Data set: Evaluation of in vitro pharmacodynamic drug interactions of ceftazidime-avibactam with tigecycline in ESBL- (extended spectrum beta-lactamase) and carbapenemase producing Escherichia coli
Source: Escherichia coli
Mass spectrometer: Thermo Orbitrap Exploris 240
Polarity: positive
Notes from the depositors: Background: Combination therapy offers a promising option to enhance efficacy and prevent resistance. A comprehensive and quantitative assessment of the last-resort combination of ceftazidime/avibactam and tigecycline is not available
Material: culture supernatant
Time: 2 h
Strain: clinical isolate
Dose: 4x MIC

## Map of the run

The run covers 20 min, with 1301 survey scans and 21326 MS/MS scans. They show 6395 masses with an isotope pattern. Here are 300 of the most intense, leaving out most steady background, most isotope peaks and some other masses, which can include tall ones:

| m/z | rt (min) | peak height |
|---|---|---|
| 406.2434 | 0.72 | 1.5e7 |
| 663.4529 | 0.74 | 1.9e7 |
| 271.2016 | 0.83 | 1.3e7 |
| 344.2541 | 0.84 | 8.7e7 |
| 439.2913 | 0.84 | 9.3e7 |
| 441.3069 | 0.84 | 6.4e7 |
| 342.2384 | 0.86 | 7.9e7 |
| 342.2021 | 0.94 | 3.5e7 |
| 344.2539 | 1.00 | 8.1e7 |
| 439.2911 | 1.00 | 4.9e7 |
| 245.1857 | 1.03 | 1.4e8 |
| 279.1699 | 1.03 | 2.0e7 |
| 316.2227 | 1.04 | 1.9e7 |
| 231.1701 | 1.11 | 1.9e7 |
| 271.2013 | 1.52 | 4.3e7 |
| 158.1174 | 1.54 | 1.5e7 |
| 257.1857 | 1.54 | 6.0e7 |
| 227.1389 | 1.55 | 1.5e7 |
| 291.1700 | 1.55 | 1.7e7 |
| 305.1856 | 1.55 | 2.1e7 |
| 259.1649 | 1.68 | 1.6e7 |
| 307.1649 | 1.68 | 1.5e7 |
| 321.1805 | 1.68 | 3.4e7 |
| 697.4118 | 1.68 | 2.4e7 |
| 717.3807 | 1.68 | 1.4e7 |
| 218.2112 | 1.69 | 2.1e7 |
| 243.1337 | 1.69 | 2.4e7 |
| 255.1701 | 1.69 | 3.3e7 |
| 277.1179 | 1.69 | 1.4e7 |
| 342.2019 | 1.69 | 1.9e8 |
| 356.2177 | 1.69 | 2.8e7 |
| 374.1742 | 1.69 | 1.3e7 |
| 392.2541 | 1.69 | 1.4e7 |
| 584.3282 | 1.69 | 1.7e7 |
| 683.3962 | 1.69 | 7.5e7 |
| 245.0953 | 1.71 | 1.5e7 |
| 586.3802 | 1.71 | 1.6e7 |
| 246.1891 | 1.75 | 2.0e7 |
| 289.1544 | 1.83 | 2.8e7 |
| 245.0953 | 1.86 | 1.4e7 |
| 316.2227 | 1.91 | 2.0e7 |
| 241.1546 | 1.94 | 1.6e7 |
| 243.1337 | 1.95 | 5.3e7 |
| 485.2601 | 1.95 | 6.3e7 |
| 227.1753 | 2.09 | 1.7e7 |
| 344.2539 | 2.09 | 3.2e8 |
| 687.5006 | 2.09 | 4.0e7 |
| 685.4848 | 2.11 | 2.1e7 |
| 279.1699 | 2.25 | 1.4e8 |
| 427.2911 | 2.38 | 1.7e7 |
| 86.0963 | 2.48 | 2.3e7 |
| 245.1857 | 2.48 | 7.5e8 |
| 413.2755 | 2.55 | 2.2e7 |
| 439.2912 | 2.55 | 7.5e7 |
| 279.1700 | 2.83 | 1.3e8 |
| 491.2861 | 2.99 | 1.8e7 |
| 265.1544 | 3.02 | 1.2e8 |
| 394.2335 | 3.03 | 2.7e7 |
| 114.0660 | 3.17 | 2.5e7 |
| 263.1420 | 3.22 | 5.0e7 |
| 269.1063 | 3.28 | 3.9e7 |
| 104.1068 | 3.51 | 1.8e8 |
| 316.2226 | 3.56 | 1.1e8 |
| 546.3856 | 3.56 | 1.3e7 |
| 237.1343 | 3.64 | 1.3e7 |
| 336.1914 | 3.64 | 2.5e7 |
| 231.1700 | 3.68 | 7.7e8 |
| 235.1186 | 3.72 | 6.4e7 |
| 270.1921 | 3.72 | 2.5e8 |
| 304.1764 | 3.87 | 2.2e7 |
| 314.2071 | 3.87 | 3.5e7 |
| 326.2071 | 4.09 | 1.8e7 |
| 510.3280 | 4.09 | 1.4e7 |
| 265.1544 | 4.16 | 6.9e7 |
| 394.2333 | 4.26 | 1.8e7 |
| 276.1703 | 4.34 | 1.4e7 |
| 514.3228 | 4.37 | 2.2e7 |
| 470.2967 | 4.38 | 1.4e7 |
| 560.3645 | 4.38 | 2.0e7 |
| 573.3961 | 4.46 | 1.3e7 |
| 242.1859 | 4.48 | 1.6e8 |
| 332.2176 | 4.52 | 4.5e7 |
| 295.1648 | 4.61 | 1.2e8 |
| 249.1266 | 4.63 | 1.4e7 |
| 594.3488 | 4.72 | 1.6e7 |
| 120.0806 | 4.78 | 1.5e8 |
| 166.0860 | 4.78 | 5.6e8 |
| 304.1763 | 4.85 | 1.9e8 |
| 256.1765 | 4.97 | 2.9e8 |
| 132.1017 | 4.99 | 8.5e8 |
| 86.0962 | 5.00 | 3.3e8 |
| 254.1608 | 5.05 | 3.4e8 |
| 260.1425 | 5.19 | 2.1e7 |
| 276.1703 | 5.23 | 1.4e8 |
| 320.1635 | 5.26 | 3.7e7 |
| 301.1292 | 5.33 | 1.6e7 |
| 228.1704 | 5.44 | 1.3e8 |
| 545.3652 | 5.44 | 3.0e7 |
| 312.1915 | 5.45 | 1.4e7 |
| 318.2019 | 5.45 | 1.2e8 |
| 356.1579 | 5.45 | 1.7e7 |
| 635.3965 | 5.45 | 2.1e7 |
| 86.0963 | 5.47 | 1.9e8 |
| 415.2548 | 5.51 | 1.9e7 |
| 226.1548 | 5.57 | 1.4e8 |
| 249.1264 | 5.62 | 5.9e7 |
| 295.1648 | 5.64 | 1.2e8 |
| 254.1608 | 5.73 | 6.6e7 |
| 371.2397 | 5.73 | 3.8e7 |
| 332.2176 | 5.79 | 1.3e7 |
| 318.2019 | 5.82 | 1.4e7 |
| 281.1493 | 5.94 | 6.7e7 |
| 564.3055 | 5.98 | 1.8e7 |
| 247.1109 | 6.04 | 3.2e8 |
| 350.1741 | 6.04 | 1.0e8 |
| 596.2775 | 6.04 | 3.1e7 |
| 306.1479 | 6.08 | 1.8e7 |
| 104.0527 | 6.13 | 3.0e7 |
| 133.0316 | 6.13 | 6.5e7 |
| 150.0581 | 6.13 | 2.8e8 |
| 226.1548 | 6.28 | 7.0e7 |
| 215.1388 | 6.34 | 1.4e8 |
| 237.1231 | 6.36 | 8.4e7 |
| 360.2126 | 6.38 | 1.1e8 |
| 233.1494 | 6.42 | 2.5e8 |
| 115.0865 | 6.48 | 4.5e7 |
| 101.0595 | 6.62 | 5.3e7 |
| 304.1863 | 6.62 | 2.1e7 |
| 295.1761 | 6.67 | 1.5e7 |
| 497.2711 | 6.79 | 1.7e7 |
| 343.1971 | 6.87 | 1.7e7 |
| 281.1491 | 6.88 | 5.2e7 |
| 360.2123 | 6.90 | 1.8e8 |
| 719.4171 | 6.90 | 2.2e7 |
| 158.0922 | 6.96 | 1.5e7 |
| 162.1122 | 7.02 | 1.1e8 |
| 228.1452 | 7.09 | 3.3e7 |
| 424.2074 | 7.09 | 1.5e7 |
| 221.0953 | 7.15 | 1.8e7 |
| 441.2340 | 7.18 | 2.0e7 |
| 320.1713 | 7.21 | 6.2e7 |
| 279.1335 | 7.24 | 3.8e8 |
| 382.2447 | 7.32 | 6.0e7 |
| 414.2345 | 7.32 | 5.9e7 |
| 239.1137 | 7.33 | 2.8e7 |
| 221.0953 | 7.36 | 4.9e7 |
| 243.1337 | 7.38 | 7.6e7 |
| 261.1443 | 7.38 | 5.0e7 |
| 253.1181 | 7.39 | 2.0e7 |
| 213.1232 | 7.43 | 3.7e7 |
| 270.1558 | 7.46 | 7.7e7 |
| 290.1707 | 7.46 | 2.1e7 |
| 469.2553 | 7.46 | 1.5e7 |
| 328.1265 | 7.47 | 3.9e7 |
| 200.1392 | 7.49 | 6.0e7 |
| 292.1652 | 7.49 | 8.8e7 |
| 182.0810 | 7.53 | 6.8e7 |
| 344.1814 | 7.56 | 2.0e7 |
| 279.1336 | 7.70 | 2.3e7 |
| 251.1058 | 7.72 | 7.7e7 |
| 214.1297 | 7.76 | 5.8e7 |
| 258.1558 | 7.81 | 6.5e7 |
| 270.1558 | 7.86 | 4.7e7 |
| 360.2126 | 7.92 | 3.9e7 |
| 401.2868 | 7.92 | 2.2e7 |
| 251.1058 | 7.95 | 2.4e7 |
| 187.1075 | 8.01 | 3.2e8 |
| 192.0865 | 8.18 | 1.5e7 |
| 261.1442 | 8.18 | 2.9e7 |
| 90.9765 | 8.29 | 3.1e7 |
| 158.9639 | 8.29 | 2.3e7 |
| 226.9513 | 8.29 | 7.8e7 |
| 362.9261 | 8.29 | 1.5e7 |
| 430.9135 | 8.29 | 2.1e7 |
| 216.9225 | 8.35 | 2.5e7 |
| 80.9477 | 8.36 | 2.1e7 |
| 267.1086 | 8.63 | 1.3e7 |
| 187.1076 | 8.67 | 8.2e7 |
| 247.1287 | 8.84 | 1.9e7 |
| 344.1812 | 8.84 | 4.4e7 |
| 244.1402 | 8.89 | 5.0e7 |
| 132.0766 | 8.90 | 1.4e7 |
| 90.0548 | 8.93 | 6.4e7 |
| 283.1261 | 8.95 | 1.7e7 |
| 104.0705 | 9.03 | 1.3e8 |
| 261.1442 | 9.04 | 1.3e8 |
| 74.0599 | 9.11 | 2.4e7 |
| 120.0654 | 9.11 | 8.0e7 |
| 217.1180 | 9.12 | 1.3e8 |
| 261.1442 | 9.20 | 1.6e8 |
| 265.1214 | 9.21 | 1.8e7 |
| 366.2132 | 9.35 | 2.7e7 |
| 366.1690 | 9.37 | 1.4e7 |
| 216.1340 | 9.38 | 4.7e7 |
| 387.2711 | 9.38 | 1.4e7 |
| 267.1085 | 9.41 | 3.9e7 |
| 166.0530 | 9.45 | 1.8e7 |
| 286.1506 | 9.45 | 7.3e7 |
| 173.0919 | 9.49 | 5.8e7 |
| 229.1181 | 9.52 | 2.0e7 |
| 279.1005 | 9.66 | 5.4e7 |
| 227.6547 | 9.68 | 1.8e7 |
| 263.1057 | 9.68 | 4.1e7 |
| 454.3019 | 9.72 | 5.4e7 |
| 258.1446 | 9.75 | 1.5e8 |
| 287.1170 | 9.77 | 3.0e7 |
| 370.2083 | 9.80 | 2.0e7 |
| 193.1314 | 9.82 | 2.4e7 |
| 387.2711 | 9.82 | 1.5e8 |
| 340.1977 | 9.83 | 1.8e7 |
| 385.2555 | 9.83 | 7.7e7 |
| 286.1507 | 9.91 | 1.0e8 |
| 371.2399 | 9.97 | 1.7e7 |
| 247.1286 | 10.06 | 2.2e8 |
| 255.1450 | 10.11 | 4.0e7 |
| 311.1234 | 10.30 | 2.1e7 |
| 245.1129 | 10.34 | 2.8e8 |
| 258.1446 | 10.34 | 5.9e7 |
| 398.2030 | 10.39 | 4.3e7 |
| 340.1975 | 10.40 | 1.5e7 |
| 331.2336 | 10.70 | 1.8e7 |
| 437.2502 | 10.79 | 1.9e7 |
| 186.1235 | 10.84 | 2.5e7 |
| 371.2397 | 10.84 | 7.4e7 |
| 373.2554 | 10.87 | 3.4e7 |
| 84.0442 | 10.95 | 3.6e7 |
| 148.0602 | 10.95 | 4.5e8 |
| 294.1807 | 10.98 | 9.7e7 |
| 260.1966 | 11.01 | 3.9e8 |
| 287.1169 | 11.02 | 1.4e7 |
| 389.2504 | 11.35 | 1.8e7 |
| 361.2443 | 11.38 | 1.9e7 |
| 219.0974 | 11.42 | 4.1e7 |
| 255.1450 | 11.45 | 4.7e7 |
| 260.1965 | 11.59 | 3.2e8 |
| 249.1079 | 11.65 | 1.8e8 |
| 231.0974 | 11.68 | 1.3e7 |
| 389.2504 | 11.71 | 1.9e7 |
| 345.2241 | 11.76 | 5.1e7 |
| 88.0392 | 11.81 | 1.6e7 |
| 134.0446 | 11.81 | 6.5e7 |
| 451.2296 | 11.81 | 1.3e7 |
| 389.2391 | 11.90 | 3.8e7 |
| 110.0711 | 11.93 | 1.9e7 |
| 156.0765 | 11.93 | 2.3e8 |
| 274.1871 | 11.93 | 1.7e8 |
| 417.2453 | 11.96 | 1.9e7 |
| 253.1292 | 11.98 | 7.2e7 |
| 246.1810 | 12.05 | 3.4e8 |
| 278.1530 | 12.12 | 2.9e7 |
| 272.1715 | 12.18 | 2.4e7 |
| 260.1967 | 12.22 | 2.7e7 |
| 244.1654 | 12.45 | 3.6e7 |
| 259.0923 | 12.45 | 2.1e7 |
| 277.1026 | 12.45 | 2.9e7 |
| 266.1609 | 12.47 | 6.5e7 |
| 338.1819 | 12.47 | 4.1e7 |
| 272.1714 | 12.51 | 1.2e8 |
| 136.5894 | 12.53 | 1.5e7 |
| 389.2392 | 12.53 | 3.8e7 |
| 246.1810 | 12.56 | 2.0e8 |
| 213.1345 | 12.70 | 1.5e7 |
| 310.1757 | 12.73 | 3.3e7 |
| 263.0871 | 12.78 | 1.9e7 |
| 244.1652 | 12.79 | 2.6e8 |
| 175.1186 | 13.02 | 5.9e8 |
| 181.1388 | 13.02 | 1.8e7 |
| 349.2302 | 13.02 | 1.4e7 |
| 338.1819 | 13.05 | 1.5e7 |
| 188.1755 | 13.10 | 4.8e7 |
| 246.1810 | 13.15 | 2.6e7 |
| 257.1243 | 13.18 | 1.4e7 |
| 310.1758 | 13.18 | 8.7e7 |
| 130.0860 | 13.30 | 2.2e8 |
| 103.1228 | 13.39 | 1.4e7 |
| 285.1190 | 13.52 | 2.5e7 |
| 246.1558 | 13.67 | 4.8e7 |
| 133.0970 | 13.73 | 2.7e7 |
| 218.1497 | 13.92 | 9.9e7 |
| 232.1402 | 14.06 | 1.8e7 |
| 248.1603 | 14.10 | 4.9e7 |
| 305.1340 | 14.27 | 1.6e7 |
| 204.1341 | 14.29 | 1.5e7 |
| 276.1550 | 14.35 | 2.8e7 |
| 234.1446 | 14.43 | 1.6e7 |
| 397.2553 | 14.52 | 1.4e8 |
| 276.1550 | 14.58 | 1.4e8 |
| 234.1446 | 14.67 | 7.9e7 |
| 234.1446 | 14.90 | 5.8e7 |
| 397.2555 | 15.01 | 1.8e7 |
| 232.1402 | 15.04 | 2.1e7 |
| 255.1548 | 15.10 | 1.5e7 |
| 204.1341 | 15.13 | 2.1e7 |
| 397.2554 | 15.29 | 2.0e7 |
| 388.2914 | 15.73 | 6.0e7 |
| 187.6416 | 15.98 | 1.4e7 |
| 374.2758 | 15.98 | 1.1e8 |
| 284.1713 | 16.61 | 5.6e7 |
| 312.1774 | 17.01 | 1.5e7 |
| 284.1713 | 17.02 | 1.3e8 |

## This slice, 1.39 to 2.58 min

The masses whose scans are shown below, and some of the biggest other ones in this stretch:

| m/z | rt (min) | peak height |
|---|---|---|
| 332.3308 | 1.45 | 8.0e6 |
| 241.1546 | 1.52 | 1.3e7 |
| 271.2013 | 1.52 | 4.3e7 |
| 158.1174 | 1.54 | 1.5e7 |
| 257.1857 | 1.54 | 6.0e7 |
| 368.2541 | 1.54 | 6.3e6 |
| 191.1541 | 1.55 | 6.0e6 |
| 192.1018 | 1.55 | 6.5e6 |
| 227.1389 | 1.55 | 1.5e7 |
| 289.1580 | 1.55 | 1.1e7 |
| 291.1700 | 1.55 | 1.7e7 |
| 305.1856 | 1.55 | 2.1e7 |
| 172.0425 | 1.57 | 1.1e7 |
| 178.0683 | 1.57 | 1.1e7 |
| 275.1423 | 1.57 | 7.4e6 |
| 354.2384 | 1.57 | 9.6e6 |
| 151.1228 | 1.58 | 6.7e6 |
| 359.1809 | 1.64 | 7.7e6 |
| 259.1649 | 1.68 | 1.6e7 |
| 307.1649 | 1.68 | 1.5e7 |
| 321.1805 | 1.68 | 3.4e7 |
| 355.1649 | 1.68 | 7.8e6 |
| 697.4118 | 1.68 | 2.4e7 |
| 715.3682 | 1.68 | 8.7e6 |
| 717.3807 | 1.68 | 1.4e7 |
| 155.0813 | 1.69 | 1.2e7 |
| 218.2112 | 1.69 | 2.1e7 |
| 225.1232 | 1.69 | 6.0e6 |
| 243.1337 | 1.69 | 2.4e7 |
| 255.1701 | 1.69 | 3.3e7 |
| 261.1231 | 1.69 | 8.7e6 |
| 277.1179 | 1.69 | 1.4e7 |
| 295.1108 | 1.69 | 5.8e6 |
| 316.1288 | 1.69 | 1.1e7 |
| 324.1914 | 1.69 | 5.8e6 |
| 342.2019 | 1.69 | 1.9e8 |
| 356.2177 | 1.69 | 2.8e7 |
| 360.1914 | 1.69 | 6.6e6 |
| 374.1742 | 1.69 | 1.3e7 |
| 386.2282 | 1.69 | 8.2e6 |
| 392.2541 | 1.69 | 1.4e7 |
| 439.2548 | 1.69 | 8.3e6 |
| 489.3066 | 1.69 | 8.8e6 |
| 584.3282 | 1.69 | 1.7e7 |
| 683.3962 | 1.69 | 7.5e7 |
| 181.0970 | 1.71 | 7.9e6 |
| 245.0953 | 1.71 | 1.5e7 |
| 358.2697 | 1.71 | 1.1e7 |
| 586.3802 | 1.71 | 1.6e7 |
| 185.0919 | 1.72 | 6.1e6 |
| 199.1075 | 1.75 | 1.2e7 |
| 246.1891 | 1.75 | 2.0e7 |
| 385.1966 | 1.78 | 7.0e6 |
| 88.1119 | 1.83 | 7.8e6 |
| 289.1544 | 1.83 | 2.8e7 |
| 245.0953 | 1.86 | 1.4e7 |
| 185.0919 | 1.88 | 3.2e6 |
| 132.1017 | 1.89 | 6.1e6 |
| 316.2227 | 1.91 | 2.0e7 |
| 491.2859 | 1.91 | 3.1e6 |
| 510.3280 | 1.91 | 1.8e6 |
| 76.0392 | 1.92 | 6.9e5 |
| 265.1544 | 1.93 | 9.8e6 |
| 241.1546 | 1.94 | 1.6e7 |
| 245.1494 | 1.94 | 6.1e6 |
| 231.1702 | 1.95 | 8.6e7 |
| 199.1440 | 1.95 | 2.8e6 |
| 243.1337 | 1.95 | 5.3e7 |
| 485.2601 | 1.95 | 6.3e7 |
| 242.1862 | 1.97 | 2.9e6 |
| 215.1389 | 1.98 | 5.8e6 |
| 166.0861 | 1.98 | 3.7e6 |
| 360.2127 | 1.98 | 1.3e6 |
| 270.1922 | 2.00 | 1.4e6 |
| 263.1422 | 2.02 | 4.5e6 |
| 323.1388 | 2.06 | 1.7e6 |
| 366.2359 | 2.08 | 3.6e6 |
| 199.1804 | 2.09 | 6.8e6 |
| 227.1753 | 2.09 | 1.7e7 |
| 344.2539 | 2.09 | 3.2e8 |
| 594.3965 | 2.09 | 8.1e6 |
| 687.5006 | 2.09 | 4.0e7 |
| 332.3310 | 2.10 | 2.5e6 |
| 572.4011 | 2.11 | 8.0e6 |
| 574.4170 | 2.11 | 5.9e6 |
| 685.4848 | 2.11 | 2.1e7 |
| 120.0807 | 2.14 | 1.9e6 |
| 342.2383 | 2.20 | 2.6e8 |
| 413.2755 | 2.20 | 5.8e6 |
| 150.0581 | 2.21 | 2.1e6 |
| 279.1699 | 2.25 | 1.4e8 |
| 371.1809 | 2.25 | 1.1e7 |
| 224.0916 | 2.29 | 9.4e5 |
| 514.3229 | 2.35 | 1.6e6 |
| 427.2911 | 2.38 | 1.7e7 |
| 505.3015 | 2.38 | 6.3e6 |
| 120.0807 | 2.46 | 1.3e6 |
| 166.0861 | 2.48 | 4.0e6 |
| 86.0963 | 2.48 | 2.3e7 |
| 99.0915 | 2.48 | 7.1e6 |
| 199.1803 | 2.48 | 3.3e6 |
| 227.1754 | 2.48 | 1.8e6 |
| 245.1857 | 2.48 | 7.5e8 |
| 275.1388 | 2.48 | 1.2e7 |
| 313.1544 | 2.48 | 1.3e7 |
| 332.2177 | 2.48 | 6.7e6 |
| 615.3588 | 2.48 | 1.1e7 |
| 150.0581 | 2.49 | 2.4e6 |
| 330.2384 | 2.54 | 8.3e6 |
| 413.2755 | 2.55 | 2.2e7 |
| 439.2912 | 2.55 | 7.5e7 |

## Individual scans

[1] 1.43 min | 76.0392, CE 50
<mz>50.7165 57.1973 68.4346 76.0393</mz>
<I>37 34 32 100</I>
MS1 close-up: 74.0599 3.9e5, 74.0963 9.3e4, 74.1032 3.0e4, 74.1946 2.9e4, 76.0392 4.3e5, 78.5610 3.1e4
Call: Best ion formula, uncertain: C2H6NO2+. A better scan would help confirm this. Some main peaks are unassigned, so the spectrum may be mixed.

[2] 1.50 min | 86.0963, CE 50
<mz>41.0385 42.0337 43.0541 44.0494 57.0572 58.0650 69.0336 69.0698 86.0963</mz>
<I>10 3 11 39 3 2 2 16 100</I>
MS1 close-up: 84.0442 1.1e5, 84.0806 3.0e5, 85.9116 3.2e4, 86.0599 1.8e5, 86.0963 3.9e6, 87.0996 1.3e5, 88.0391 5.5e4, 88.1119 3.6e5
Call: Ion formula C5H12N+; adduct and structure open. Possibly formed in the source.
Fragment ions: 41.0385 = C3H5+ (C2H7N lost) | 42.0337 = C2H4N+ (C3H8 lost) | 43.0541 = C3H7+ (C2H5N lost) | 44.0494 = C2H6N+ (C3H6 lost) | 58.0650 = C3H8N+ (C2H4 lost) | 69.0698 = C5H9+ (NH3 lost) | 86.0963 = C5H12N+ precursor

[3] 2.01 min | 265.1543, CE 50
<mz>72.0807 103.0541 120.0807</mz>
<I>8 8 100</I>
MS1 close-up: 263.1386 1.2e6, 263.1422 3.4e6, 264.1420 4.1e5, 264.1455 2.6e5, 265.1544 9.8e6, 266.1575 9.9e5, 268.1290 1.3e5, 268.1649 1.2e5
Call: Ion formula C14H21N2O3+; adduct and structure open. Likely class: Carboxylic acids and derivatives. Possibly formed in the source.
Fragment ions: 72.0807 = C4H10N+ | 103.0541 = C8H7+ | 120.0807 = C8H10N+

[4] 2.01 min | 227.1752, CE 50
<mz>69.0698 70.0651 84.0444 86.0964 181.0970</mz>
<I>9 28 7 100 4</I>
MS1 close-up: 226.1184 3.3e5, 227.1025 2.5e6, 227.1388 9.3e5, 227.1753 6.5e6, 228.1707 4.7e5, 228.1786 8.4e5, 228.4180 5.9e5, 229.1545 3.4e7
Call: Ion formula C12H23N2O2+; adduct and structure open.
Fragment ions: 69.0698 = C5H9+ | 70.0651 = C4H8N+ | 84.0444 = C4H6NO+ | 86.0964 = C5H12N+

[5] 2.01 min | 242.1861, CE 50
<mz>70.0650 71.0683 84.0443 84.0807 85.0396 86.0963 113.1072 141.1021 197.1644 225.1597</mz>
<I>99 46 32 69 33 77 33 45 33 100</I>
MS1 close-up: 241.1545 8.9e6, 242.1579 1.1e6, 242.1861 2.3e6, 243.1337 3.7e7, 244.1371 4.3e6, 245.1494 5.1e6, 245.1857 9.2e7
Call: Likely formula C12H23N3O2 ([M+H]+, ion C12H24N3O2+).
Fragment ions: 70.0650 = C4H8N+ | 84.0443 = C4H6NO+ | 84.0807 = C5H10N+ | 85.0396 = C3H5N2O+ | 86.0963 = C5H12N+ | 113.1072 = C6H13N2+ | 141.1021 = C7H13N2O+ | 197.1644 = C11H21N2O+ (CH3NO lost) | 225.1597 = C12H21N2O2+ (NH3 lost)
Ranked candidates for C12H23N3O2 [M+H]+: 0.34 3-(4-aminobutyl)-6-(2-methylpropyl)piperazine-2,5-dione, CC(C)CC1NC(=O)C(CCCCN)NC1=O | 0.12 3-(4-aminobutyl)-6-[(2S)-butan-2-yl]piperazine-2,5-dione, CCC(C)C1NC(=O)C(CCCCN)NC1=O (in silico) | 0.54 not listed

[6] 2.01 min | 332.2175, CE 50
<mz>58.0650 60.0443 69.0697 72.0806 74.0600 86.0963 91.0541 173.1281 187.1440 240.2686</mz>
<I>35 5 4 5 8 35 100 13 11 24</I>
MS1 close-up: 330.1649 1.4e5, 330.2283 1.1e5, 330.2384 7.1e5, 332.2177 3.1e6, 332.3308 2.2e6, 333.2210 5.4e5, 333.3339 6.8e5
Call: Likely formula C15H29N3O5 ([M+H]+, ion C15H30N3O5+).
Fragment ions: 58.0650 = C3H8N+ | 60.0443 = C2H6NO+ | 69.0697 = C5H9+ | 72.0806 = C4H10N+ | 74.0600 = C3H8NO+ | 86.0963 = C5H12N+ | 91.0541 = C7H7+ | 173.1281 = C8H17N2O2+ | 187.1440 = C9H19N2O2+
Ranked candidates for C15H29N3O5 [M+H]+: 0.50 Ile-Thr-Val, CCC(C)C(N)C(=O)NC(C(=O)NC(C(=O)O)C(C)C)C(C)O | 0.08 Leu-Thr-Val, CC(C)CC(N)C(=O)NC(C(=O)NC(C(=O)O)C(C)C)C(C)O | 0.42 not listed

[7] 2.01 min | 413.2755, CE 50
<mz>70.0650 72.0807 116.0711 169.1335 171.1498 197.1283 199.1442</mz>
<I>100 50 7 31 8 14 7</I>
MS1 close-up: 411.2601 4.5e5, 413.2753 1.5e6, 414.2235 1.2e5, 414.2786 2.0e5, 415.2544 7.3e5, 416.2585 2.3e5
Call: Likely formula C20H36N4O5 ([M+H]+, ion C20H37N4O5+). Likely class: Polypeptides.
Fragment ions: 70.0650 = C4H8N+ | 72.0807 = C4H10N+ | 116.0711 = C5H10NO2+ | 169.1335 = C9H17N2O+ | 171.1498 = C9H19N2O+ | 197.1283 = C10H17N2O2+ | 199.1442 = C10H19N2O2+
Ranked candidates for C20H36N4O5 [M+H]+: 0.20 CC(C)C(NC(=O)C(NC(=O)C(NC(=O)C1CCCN1)C(C)C)C(C)C)C(=O)O (in silico) | 0.80 not listed

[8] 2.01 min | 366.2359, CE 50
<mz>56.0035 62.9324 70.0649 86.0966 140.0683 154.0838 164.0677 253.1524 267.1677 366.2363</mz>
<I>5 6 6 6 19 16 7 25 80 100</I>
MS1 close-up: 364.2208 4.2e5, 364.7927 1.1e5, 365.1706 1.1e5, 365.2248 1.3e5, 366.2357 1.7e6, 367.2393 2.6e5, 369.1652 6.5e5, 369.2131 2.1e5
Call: Likely formula C17H33N3O4 ([M+Na]+, ion C17H33N3NaO4+).
Fragment ions: 70.0649 = C4H8N+ | 86.0966 = C5H12N+ | 140.0683 = C5H11NNaO2+ | 154.0838 = C6H13NNaO2+ | 164.0677 = C7H11NNaO2+ | 253.1524 = C11H22N2NaO3+ | 267.1677 = C12H24N2NaO3+ (C5H9NO lost) | 366.2363 = C17H33N3NaO4+ precursor

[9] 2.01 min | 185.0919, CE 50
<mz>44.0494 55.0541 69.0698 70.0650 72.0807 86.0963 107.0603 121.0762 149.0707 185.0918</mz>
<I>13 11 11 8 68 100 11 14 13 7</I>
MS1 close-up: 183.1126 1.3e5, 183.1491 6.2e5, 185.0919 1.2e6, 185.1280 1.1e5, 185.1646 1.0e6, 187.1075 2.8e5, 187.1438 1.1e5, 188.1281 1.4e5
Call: Ion formula C8H13N2O3+; adduct and structure open.
Fragment ions: 44.0494 = C2H6N+ | 55.0541 = C4H7+ | 69.0698 = C5H9+ | 70.0650 = C4H8N+ | 72.0807 = C4H10N+ | 86.0963 = C5H12N+ (C3HNO3 lost) | 107.0603 = C6H7N2+ (C2H6O3 lost) | 121.0762 = C7H9N2+ (CH2O2 + H2O lost) | 149.0707 = C8H9N2O+ (2 H2O lost) | 185.0918 = C8H13N2O3+ precursor
Ranked candidates for C8H12N2O3 [M+H]+: 0.09 3-[3-(hydroxymethyl)pyrazin-2-yl]propane-1,2-diol, OCc1nccnc1CC(O)CO | 0.04 4-pyrazin-2-ylbutane-1,2,3-triol, OCC(O)C(O)Cc1cnccn1 | 0.87 not listed

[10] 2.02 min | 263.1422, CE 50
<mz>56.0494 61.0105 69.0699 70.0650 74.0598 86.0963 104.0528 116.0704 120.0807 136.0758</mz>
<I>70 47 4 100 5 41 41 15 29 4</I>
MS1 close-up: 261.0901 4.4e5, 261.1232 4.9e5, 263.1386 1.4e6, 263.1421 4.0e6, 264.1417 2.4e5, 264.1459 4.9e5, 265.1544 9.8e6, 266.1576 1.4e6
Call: Likely formula C11H22N2O3S ([M+H]+, ion C11H23N2O3S+). Likely class: Carboxylic acids and derivatives.
Fragment ions: 56.0494 = C3H6N+ | 61.0105 = C2H5S+ | 69.0699 = C5H9+ | 70.0650 = C4H8N+ | 74.0598 = C3H8NO+ | 86.0963 = C5H12N+ | 104.0528 = C4H10NS+ | 116.0704 = C5H10NO2+ | 120.0807 = C8H10N+ | 136.0758 = C8H10NO+
Ranked candidates for C11H22N2O3S [M+H]+: 0.42 methionylisoleucine, CCC(C)C(NC(=O)C(N)CCSC)C(=O)O | 0.58 not listed

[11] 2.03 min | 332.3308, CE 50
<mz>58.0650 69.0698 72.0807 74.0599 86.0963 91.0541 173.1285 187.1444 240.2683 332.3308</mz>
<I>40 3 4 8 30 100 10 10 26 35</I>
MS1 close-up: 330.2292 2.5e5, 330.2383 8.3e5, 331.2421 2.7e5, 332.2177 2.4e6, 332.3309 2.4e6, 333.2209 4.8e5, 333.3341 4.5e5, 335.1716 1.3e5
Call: [M]+ of C23H42N: Benzyl-dimethyl-tetradecylammonium, CCCCCCCCCCCCCC[N+](C)(C)Cc1ccccc1, or an isomer much like it. Likely class: Benzene and substituted derivatives.
Fragment ions: 58.0650 = C3H8N+ | 72.0807 = C4H10N+ | 86.0963 = C5H12N+ | 91.0541 = C7H7+ | 240.2683 = C16H34N+ (C7H8 lost) | 332.3308 = C23H42N+ precursor

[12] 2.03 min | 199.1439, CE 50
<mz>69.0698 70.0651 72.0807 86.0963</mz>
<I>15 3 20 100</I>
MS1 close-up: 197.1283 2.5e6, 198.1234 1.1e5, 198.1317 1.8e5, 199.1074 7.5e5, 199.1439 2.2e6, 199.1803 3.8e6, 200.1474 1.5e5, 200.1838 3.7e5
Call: Ion formula C10H19N2O2+; adduct and structure open.
Fragment ions: 69.0698 = C5H9+ | 72.0807 = C4H10N+ | 86.0963 = C5H12N+
Ranked candidates for C10H18N2O2 [M+H]+: 0.22 3,6-Diisopropylpiperazine-2,5-dione, CC(C)C1NC(=O)C(C(C)C)NC1=O | 0.14 3-propan-2-yl-6-propylpiperazine-2,5-dione, CCCC1NC(=O)C(C(C)C)NC1=O | 0.64 not listed

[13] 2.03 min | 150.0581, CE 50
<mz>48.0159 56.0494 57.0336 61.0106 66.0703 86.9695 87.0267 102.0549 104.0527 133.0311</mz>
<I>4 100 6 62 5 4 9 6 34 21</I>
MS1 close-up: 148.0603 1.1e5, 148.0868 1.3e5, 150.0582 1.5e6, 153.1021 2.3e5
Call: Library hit: Methionine; C5H11NO2S; [M+H]+; C(=O)(O)C(N)CCSC. Belongs to Organic acids and derivatives > Carboxylic acids and derivatives.
Fragment ions: 56.0494 = C3H6N+ (C2H6O2S lost) | 61.0106 = C2H5S+ (C3H7NO2 lost) | 102.0549 = C4H8NO2+ (CH4S lost) | 104.0527 = C4H10NS+ (CH2O2 lost) | 133.0311 = C5H9O2S+ (NH3 lost)

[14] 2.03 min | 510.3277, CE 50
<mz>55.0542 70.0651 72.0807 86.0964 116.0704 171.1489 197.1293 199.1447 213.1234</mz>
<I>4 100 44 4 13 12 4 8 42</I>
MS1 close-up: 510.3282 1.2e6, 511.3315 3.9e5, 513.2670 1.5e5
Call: Ion formula C25H44N5O6+; adduct and structure open. Likely class: Polypeptides.
Fragment ions: 55.0542 = C4H7+ | 70.0651 = C4H8N+ | 72.0807 = C4H10N+ | 116.0704 = C5H10NO2+ | 171.1489 = C9H19N2O+ | 199.1447 = C10H19N2O2+ | 213.1234 = C10H17N2O3+

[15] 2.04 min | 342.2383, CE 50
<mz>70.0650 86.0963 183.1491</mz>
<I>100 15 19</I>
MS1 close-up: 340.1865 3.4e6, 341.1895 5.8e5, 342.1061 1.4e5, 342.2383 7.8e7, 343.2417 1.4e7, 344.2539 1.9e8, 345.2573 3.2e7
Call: Ion formula C17H32N3O4+; adduct and structure open. Likely class: Carboxylic acids and derivatives.
Fragment ions: 70.0650 = C4H8N+ | 86.0963 = C5H12N+ | 183.1491 = C10H19N2O+

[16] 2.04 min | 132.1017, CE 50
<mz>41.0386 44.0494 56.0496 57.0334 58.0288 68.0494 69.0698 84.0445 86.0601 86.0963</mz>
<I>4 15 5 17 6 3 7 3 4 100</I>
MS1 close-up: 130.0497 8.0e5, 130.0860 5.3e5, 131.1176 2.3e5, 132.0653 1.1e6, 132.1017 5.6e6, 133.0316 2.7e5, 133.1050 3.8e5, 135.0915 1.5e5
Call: Level 3: C6H13NO2 | [M+H]+ | Leucine or isomer | CC(C)CC(N)C(=O)O The spectrum does not separate it from Norleucine (CCCCC(N)C(=O)O). Belongs to Organic acids and derivatives / Carboxylic acids and derivatives.
Fragment ions: 41.0386 = C3H5+ (C3H9NO2 lost) | 44.0494 = C2H6N+ (C4H8O2 lost) | 69.0698 = C5H9+ (CH5NO2 lost) | 86.0963 = C5H12N+ (CH2O2 lost)

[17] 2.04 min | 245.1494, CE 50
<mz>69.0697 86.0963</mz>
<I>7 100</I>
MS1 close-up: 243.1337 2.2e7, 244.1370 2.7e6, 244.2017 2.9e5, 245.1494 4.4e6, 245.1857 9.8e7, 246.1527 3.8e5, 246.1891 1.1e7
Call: Likely formula C11H20N2O4 ([M+H]+, ion C11H21N2O4+). Likely class: Carboxylic acids and derivatives.
Fragment ions: 69.0697 = C5H9+ | 86.0963 = C5H12N+

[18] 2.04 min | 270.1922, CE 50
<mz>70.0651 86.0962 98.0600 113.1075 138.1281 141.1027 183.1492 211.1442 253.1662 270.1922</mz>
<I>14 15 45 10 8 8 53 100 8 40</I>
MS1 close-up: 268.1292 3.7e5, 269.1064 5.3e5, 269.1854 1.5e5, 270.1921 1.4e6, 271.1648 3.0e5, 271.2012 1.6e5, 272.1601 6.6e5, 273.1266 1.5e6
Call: Likely formula C12H23N5O2 ([M+H]+, ion C12H24N5O2+).
Fragment ions: 70.0651 = C4H8N+ | 86.0962 = C5H12N+ | 98.0600 = C5H8NO+ | 113.1075 = C6H13N2+ | 138.1281 = C9H16N+ | 141.1027 = C7H13N2O+ | 183.1492 = C10H19N2O+ (C2H5N3O lost) | 211.1442 = C11H19N2O2+ (CH5N3 lost) | 253.1662 = C12H21N4O2+ (NH3 lost) | 270.1922 = C12H24N5O2+ precursor
Ranked candidates for C12H23N5O2 [M+H]+: 0.44 cyclo(L-Leu-Arg), CC(C)CC1NC(=O)C(CCCNC(=N)N)NC1=O | 0.07 CCC(C)C1NC(=O)C(CCCNC(=N)N)NC1=O (in silico) | 0.49 not listed

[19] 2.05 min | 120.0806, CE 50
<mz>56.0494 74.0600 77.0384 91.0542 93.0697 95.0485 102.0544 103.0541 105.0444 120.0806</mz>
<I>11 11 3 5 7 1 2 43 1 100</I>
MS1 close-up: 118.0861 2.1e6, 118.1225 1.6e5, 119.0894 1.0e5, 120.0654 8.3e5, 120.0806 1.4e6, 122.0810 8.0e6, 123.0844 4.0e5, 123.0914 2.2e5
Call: Ion formula C8H10N+; adduct and structure open.
Fragment ions: 56.0494 = C3H6N+ (C5H4 lost) | 77.0384 = C6H5+ (C2H5N lost) | 91.0542 = C7H7+ (CH3N lost) | 93.0697 = C7H9+ (HCN lost) | 103.0541 = C8H7+ (NH3 lost) | 120.0806 = C8H10N+ precursor

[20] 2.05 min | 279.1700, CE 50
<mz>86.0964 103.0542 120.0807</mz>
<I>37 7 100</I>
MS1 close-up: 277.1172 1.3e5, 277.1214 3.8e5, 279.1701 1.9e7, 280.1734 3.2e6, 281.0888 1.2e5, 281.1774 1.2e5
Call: Ion formula C15H23N2O3+; adduct and structure open. Likely class: Carboxylic acids and derivatives.
Fragment ions: 86.0964 = C5H12N+ | 103.0542 = C8H7+ | 120.0807 = C8H10N+

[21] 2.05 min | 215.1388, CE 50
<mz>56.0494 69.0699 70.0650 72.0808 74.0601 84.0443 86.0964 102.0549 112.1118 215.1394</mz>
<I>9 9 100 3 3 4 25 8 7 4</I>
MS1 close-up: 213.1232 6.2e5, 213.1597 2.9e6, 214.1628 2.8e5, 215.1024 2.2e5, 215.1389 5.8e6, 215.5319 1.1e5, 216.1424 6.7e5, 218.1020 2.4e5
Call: Level 3: C10H18N2O3 | [M+H]+ | H-Pro-Val-OH or isomer | CC(C)C(NC(=O)C1CCCN1)C(=O)O.
Fragment ions: 69.0699 = C5H9+ | 70.0650 = C4H8N+ | 72.0808 = C4H10N+ | 74.0601 = C3H8NO+ | 84.0443 = C4H6NO+ | 86.0964 = C5H12N+ | 215.1394 = C10H19N2O3+ precursor

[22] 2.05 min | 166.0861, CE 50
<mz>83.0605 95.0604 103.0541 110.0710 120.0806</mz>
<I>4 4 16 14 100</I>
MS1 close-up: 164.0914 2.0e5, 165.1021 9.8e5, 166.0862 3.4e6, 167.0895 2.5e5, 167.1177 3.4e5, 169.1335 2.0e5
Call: Ion formula C9H12NO2+; adduct and structure open. Possibly formed in the source.
Fragment ions: 103.0541 = C8H7+ (CH5NO2 lost) | 120.0806 = C8H10N+ (CH2O2 lost)

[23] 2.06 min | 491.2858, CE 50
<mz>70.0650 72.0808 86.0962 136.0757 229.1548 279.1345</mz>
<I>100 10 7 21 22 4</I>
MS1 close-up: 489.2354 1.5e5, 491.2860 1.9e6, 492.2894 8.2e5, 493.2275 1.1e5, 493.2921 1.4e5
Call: Likely formula C25H38N4O6 ([M+H]+, ion C25H39N4O6+). Likely class: Polypeptides.
Fragment ions: 70.0650 = C4H8N+ | 72.0808 = C4H10N+ | 86.0962 = C5H12N+ | 136.0757 = C8H10NO+ | 229.1548 = C11H21N2O3+
Ranked candidates for C25H38N4O6 [M+H]+: 0.07 CC(C)CC(NC(=O)C(N)C(C)C)C(=O)N1CCCC1C(=O)NC(Cc1ccc(O)cc1)C(=O)O (in silico) | 0.05 CCC(C)C(NC(=O)C(N)C(C)C)C(=O)N1CCCC1C(=O)NC(Cc1ccc(O)cc1)C(=O)O (in silico) | 0.88 not listed

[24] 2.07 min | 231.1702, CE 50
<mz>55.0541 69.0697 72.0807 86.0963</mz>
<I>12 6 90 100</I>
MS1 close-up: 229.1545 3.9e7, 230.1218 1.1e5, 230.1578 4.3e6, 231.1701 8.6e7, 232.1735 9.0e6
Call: Ion formula C11H23N2O3+; adduct and structure open. Likely class: Carboxylic acids and derivatives.
Fragment ions: 55.0541 = C4H7+ | 69.0697 = C5H9+ | 72.0807 = C4H10N+ | 86.0963 = C5H12N+

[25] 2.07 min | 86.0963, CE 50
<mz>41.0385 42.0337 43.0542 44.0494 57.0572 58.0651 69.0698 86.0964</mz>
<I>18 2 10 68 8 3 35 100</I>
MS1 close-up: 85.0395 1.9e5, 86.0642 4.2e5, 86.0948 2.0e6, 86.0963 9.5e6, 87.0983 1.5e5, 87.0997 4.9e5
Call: Ion formula C5H12N+; adduct and structure open. Possibly formed in the source.
Fragment ions: 41.0385 = C3H5+ (C2H7N lost) | 43.0542 = C3H7+ (C2H5N lost) | 44.0494 = C2H6N+ (C3H6 lost) | 58.0651 = C3H8N+ (C2H4 lost) | 69.0698 = C5H9+ (NH3 lost) | 86.0964 = C5H12N+ precursor

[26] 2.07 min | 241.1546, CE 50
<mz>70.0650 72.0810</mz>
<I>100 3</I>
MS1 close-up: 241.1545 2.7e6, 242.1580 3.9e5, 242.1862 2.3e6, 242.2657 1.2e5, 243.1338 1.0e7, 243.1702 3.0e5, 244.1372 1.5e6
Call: Likely formula C12H20N2O3 ([M+H]+, ion C12H21N2O3+). Likely class: Carboxylic acids and derivatives.
Fragment ions: 70.0650 = C4H8N+
Ranked candidates for C12H20N2O3 [M+H]+: 0.41 O=C(NC1(C(=O)O)CCCCC1)C1CCCN1 | 0.59 not listed

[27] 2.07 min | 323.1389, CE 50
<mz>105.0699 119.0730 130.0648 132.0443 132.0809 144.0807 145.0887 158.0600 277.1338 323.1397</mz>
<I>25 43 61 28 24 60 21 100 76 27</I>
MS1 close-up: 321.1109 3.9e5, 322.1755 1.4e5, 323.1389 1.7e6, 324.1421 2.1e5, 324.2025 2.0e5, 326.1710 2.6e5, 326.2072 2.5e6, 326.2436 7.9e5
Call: Likely formula C19H18N2O3 ([M+H]+, ion C19H19N2O3+).
Fragment ions: 105.0699 = C8H9+ | 119.0730 = C8H9N+• | 130.0648 = C9H8N+ | 132.0443 = C8H6NO+ | 132.0809 = C9H10N+ | 144.0807 = C10H10N+ | 145.0887 = C10H11N+• | 158.0600 = C10H8NO+ | 277.1338 = C18H17N2O+ (CH2O2 lost) | 323.1397 = C19H19N2O3+ precursor

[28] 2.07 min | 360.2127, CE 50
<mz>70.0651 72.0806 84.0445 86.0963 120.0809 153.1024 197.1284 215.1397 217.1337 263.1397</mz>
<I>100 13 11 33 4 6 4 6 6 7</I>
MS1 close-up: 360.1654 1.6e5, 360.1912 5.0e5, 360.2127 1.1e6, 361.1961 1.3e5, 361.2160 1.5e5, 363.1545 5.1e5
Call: Likely formula C16H29N3O6 ([M+H]+, ion C16H30N3O6+).
Fragment ions: 70.0651 = C4H8N+ | 72.0806 = C4H10N+ | 84.0445 = C4H6NO+ | 86.0963 = C5H12N+ | 153.1024 = C8H13N2O+ | 215.1397 = C10H19N2O3+ | 217.1337 = C13H17N2O+ | 263.1397 = C14H19N2O3+

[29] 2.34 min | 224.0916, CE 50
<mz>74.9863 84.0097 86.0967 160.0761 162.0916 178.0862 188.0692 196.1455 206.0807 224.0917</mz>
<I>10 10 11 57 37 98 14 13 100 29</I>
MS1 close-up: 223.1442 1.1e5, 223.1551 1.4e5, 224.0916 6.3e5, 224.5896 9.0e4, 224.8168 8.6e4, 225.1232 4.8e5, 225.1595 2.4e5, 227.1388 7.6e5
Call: Likely formula C11H13NO4 ([M+H]+, ion C11H14NO4+). Likely class: Pyridines and derivatives.
Fragment ions: 160.0761 = C10H10NO+ (CH2O2 + H2O lost) | 162.0916 = C10H12NO+ (CH2O3 lost) | 178.0862 = C10H12NO2+ (CH2O2 lost) | 206.0807 = C11H12NO3+ (H2O lost) | 224.0917 = C11H14NO4+ precursor

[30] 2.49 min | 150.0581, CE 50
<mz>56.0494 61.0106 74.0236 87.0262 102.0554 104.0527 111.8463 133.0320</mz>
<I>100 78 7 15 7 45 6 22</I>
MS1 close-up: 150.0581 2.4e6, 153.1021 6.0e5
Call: [M+H]+, C5H11NO2S, CSCCC(N)C(=O)O, Methionine [level 2].
Fragment ions: 56.0494 = C3H6N+ (C2H6O2S lost) | 61.0106 = C2H5S+ (C3H7NO2 lost) | 74.0236 = C2H4NO2+ (C3H8S lost) | 87.0262 = C4H7S+ (CH5NO2 lost) | 102.0554 = C4H8NO2+ (CH4S lost) | 104.0527 = C4H10NS+ (CH2O2 lost) | 133.0320 = C5H9O2S+ (NH3 lost)

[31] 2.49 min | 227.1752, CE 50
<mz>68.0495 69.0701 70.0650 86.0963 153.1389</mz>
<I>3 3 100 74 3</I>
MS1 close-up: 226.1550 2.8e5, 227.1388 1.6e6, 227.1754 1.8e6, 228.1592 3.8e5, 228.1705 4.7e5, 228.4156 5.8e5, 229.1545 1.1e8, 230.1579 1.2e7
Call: Ion formula C12H23N2O2+; adduct and structure open.
Fragment ions: 70.0650 = C4H8N+ | 86.0963 = C5H12N+

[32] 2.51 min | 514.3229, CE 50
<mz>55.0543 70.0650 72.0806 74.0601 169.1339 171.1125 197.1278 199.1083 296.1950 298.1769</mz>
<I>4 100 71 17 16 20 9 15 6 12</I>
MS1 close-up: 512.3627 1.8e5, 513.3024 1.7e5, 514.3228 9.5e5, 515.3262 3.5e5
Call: Likely formula C24H43N5O7 ([M+H]+, ion C24H44N5O7+).
Fragment ions: 55.0543 = C4H7+ | 70.0650 = C4H8N+ | 72.0806 = C4H10N+ | 74.0601 = C3H8NO+ | 169.1339 = C9H17N2O+ | 171.1125 = C8H15N2O2+ | 197.1278 = C10H17N2O2+ | 199.1083 = C9H15N2O3+
Ranked candidates for C24H43N5O7 [M+H]+: 0.22 CC(C)C(NC(=O)C(NC(=O)C(NC(=O)C1CCCN1C(=O)C(N)C(C)O)C(C)C)C(C)C)C(=O)O (in silico) | 0.78 not listed

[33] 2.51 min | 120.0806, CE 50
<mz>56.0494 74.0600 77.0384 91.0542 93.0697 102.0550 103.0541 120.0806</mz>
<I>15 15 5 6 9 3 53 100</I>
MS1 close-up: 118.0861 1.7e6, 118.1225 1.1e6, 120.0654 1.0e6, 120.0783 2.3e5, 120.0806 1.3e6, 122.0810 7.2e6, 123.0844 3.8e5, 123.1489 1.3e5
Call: Ion formula C8H10N+; adduct and structure open.
Fragment ions: 56.0494 = C3H6N+ (C5H4 lost) | 77.0384 = C6H5+ (C2H5N lost) | 91.0542 = C7H7+ (CH3N lost) | 93.0697 = C7H9+ (HCN lost) | 103.0541 = C8H7+ (NH3 lost) | 120.0806 = C8H10N+ precursor

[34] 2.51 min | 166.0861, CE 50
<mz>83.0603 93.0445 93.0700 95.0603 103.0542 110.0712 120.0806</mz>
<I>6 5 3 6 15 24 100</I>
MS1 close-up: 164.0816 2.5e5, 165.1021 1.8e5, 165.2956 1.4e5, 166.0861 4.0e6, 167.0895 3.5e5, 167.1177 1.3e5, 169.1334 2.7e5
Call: Ion formula C9H12NO2+; adduct and structure open. Likely class: Carboxylic acids and derivatives. Possibly formed in the source.
Fragment ions: 103.0542 = C8H7+ (CH5NO2 lost) | 120.0806 = C8H10N+ (CH2O2 lost)

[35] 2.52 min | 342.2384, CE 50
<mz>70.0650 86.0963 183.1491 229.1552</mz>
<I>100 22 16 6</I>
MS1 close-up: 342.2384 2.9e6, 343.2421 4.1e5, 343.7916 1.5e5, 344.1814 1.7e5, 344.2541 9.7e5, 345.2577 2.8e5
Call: Level 2: diprotin A | C17H31N3O4 | [M+H]+ | CCC(C)C(N)C(=O)N1CCCC1C(=O)NC(C(=O)O)C(C)CC Isomers are not excluded. (Organic acids and derivatives > Carboxylic acids and derivatives).
Fragment ions: 70.0650 = C4H8N+ | 86.0963 = C5H12N+ | 183.1491 = C10H19N2O+ | 229.1552 = C11H21N2O3+

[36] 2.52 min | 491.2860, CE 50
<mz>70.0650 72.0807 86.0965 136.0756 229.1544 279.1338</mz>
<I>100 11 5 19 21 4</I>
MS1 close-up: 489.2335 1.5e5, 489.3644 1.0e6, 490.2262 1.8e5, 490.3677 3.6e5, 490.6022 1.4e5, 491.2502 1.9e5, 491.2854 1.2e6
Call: Likely formula C25H38N4O6 ([M+H]+, ion C25H39N4O6+).
Fragment ions: 70.0650 = C4H8N+ | 72.0807 = C4H10N+ | 86.0965 = C5H12N+ | 136.0756 = C8H10NO+ | 229.1544 = C11H21N2O3+
Ranked candidates for C25H38N4O6 [M+H]+: 0.07 CC(C)CC(NC(=O)C(N)C(C)C)C(=O)N1CCCC1C(=O)NC(Cc1ccc(O)cc1)C(=O)O (in silico) | 0.05 CCC(C)C(NC(=O)C(N)C(C)C)C(=O)N1CCCC1C(=O)NC(Cc1ccc(O)cc1)C(=O)O (in silico) | 0.88 not listed

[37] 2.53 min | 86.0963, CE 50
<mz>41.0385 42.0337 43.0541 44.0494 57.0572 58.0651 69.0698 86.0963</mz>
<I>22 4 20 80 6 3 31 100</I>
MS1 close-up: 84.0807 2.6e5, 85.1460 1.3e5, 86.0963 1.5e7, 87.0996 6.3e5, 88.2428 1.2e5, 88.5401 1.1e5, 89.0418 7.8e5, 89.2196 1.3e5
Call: Ion formula C5H12N+; adduct and structure open. Possibly formed in the source.
Fragment ions: 41.0385 = C3H5+ (C2H7N lost) | 42.0337 = C2H4N+ (C3H8 lost) | 43.0541 = C3H7+ (C2H5N lost) | 44.0494 = C2H6N+ (C3H6 lost) | 58.0651 = C3H8N+ (C2H4 lost) | 69.0698 = C5H9+ (NH3 lost) | 86.0963 = C5H12N+ precursor

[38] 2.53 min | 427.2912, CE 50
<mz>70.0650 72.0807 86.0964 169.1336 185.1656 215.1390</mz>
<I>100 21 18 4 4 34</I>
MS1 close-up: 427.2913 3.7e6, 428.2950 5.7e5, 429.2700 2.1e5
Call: Likely formula C21H38N4O5 ([M+H]+, ion C21H39N4O5+).
Fragment ions: 70.0650 = C4H8N+ | 72.0807 = C4H10N+ | 86.0964 = C5H12N+ | 215.1390 = C10H19N2O3+
Ranked candidates for C21H38N4O5 [M+H]+: 0.15 CC(C)CC(NC(=O)C(N)C(C)C)C(=O)N1CCCC1C(=O)NC(C(=O)O)C(C)C | 0.07 CCC(C)C(NC(=O)C(N)C(C)C)C(=O)N1CCCC1C(=O)NC(C(=O)O)C(C)C (in silico) | 0.78 not listed

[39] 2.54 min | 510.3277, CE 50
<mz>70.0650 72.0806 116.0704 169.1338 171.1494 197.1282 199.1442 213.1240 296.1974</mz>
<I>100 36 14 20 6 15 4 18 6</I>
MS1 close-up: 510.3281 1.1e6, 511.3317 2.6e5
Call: Likely formula C25H43N5O6 ([M+H]+, ion C25H44N5O6+). Likely class: Polypeptides.
Fragment ions: 70.0650 = C4H8N+ | 72.0806 = C4H10N+ | 116.0704 = C5H10NO2+ | 169.1338 = C9H17N2O+ | 171.1494 = C9H19N2O+ | 197.1282 = C10H17N2O2+ | 213.1240 = C10H17N2O3+ | 296.1974 = C15H26N3O3+
Ranked candidates for C25H43N5O6 [M+H]+: 0.53 CC(C)C(N)C(=O)NC(C(=O)NC(C(=O)N1CCCC1C(=O)N1CCCC1C(=O)O)C(C)C)C(C)C | 0.47 not listed

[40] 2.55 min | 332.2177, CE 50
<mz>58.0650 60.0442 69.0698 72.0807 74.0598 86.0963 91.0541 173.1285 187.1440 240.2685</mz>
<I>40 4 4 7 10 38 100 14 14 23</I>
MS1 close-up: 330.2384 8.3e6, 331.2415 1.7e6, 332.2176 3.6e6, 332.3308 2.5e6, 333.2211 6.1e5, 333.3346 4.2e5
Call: Likely formula C15H29N3O5 ([M+H]+, ion C15H30N3O5+).
Fragment ions: 58.0650 = C3H8N+ | 60.0442 = C2H6NO+ | 69.0698 = C5H9+ | 72.0807 = C4H10N+ | 74.0598 = C3H8NO+ | 86.0963 = C5H12N+ | 91.0541 = C7H7+ | 173.1285 = C8H17N2O2+ | 187.1440 = C9H19N2O2+
Ranked candidates for C15H29N3O5 [M+H]+: 0.50 Ile-Thr-Val, CCC(C)C(N)C(=O)NC(C(=O)NC(C(=O)O)C(C)C)C(C)O | 0.08 Leu-Thr-Val, CC(C)CC(N)C(=O)NC(C(=O)NC(C(=O)O)C(C)C)C(C)O | 0.42 not listed

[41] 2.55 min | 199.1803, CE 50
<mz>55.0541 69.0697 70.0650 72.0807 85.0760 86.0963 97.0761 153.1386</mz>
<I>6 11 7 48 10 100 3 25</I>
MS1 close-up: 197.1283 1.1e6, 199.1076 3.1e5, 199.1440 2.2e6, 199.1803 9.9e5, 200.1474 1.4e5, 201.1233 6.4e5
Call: Ion formula C11H23N2O+; adduct and structure open.
Fragment ions: 55.0541 = C4H7+ | 69.0697 = C5H9+ | 70.0650 = C4H8N+ | 72.0807 = C4H10N+ | 85.0760 = C4H9N2+ | 86.0963 = C5H12N+ | 153.1386 = C9H17N2+ (C2H6O lost)

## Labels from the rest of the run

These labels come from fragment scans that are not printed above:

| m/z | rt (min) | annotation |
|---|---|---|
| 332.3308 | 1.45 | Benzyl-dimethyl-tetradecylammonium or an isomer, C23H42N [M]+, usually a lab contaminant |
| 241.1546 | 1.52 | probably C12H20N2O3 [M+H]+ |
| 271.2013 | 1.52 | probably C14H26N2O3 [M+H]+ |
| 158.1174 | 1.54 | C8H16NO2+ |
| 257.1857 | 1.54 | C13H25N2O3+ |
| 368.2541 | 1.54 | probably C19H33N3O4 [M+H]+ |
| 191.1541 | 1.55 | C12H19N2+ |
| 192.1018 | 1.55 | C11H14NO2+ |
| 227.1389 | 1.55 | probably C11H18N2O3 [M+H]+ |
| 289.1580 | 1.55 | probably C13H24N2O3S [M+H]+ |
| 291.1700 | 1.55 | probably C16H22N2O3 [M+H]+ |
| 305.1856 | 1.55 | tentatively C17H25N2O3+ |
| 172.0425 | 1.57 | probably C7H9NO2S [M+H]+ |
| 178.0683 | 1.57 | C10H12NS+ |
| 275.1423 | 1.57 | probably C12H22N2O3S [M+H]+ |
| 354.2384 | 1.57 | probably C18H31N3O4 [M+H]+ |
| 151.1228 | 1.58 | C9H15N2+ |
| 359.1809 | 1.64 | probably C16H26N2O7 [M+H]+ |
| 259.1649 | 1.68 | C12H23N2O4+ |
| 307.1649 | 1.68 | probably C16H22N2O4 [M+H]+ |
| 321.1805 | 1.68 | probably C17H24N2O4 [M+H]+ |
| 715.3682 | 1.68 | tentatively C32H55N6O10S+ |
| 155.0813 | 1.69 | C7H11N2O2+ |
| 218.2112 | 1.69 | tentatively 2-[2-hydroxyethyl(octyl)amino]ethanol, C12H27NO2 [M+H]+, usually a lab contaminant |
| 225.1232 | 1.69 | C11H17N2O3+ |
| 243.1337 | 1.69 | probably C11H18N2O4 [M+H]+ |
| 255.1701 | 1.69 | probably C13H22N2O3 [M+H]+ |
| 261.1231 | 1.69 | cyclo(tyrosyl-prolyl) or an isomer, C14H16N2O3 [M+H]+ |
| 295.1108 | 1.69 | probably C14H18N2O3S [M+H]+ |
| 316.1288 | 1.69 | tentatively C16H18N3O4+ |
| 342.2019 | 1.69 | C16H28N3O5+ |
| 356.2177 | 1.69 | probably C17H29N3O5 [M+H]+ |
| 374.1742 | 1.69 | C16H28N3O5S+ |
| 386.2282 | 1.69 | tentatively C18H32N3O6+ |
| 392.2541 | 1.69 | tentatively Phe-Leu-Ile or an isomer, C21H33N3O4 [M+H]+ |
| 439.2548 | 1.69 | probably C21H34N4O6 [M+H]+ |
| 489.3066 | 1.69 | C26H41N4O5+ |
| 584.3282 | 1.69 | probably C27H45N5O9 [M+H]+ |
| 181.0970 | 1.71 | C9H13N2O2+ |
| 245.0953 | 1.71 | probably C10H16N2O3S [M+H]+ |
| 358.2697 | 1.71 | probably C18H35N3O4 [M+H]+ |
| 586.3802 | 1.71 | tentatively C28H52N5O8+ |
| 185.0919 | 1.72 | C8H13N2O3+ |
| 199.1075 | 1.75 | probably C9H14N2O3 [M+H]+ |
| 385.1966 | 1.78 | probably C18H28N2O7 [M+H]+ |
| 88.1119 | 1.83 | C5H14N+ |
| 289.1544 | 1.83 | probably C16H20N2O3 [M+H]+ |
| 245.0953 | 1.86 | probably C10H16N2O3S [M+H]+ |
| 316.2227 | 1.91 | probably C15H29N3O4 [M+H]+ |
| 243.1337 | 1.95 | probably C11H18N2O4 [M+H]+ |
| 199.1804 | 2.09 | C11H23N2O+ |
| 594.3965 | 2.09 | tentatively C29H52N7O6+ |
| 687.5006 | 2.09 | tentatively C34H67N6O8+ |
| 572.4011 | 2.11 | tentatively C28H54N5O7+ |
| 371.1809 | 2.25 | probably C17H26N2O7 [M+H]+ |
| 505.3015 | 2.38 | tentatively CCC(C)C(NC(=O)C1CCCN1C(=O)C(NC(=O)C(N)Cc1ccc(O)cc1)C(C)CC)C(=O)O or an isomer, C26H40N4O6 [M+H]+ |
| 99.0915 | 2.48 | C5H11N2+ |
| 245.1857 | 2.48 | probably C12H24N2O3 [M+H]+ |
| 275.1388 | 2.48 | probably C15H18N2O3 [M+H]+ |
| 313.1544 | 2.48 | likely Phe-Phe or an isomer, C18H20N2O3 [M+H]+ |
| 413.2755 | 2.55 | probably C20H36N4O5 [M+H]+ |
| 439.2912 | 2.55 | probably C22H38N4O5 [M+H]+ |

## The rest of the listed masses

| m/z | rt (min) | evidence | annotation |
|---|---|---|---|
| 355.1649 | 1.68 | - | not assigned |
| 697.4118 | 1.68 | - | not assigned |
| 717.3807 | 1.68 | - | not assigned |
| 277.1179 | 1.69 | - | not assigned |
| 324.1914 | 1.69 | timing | probably [M+H-H2O]+ of the molecule that gives 342.2019 (C16H27N3O5) |
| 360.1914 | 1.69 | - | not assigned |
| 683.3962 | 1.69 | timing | probably [2M+H]+ of the molecule that gives 342.2019 (C16H27N3O5) |
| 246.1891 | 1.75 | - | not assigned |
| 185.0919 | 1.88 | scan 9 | C8H13N2O3+ |
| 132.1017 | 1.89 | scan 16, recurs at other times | tentatively Leucine or an isomer, C6H13NO2 [M+H]+ (perhaps background, or a peak's tail) |
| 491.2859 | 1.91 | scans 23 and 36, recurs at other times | probably C25H38N4O6 [M+H]+ (perhaps background, or a peak's tail) |
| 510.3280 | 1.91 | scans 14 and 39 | probably C25H43N5O6 [M+H]+ |
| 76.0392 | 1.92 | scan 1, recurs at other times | tentatively C2H6NO2+ (the spectrum may be mixed) (perhaps background, or a peak's tail) |
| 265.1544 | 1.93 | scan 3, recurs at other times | C14H21N2O3+ (perhaps background, or a peak's tail) |
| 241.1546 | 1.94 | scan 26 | probably C12H20N2O3 [M+H]+ |
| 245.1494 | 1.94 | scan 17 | probably C11H20N2O4 [M+H]+ |
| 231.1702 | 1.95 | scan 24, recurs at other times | C11H23N2O3+ (perhaps background, or a peak's tail) |
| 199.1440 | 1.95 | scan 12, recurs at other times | C10H19N2O2+ (perhaps background, or a peak's tail) |
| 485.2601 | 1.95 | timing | probably [2M+H]+ of the molecule that gives 243.1337 (C11H18N2O4) |
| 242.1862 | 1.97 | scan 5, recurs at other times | probably C12H23N3O2 [M+H]+ (perhaps background, or a peak's tail) |
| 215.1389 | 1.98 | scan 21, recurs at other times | tentatively H-Pro-Val-OH or an isomer, C10H18N2O3 [M+H]+ (perhaps background, or a peak's tail) |
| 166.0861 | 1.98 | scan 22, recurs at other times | C9H12NO2+ (perhaps background, or a peak's tail) |
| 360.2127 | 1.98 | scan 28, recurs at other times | probably C16H29N3O6 [M+H]+ (perhaps background, or a peak's tail) |
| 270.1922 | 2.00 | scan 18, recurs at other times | probably C12H23N5O2 [M+H]+ (perhaps background, or a peak's tail) |
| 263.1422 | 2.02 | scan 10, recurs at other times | probably C11H22N2O3S [M+H]+ (perhaps background, or a peak's tail) |
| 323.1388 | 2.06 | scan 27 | probably C19H18N2O3 [M+H]+ |
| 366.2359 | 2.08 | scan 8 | probably C17H33N3O4 [M+Na]+ |
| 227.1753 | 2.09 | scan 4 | C12H23N2O2+ |
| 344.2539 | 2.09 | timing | probably [M+H]+ of the molecule that gives 366.2359 (C17H33N3O4) |
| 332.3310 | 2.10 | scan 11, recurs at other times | Benzyl-dimethyl-tetradecylammonium or an isomer, C23H42N [M]+, usually a lab contaminant (perhaps background, or a peak's tail) |
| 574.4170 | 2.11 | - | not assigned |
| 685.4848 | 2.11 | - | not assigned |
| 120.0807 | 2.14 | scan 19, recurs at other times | C8H10N+ (perhaps background, or a peak's tail) |
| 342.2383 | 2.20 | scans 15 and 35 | putatively diprotin A or an isomer, C17H31N3O4 [M+H]+ |
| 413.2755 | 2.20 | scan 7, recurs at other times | probably C20H36N4O5 [M+H]+ (perhaps background, or a peak's tail) |
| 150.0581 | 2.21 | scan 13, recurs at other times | putatively Methionine, C5H11NO2S [M+H]+ (perhaps background, or a peak's tail) |
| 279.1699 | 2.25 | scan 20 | C15H23N2O3+ |
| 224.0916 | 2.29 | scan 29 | probably C11H13NO4 [M+H]+ |
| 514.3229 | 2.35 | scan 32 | probably C24H43N5O7 [M+H]+ |
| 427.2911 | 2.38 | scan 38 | probably C21H38N4O5 [M+H]+ |
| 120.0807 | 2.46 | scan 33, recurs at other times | C8H10N+ (perhaps background, or a peak's tail) |
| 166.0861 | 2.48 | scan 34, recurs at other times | C9H12NO2+ (perhaps background, or a peak's tail) |
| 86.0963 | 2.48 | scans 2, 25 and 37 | C5H12N+ |
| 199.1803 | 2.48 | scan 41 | C11H23N2O+ |
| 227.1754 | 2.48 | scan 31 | C12H23N2O2+ |
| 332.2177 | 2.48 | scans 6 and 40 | probably C15H29N3O5 [M+H]+ |
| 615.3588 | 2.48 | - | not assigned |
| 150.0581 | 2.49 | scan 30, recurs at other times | putatively Methionine, C5H11NO2S [M+H]+ (perhaps background, or a peak's tail) |
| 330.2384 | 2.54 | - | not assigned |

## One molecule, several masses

- At 1.69 min, 3 masses probably come from one molecule, C16H27N3O5: 342.2019 [M+H]+, 324.1914 [M+H-H2O]+ and 683.3962 [2M+H]+.
- At 1.95 min, 2 masses probably come from one molecule, C11H18N2O4: 243.1337 [M+H]+ and 485.2601 [2M+H]+.
- At 2.08 min, 2 masses probably come from one molecule, C17H33N3O4: 366.2359 [M+Na]+ and 344.2539 [M+H]+.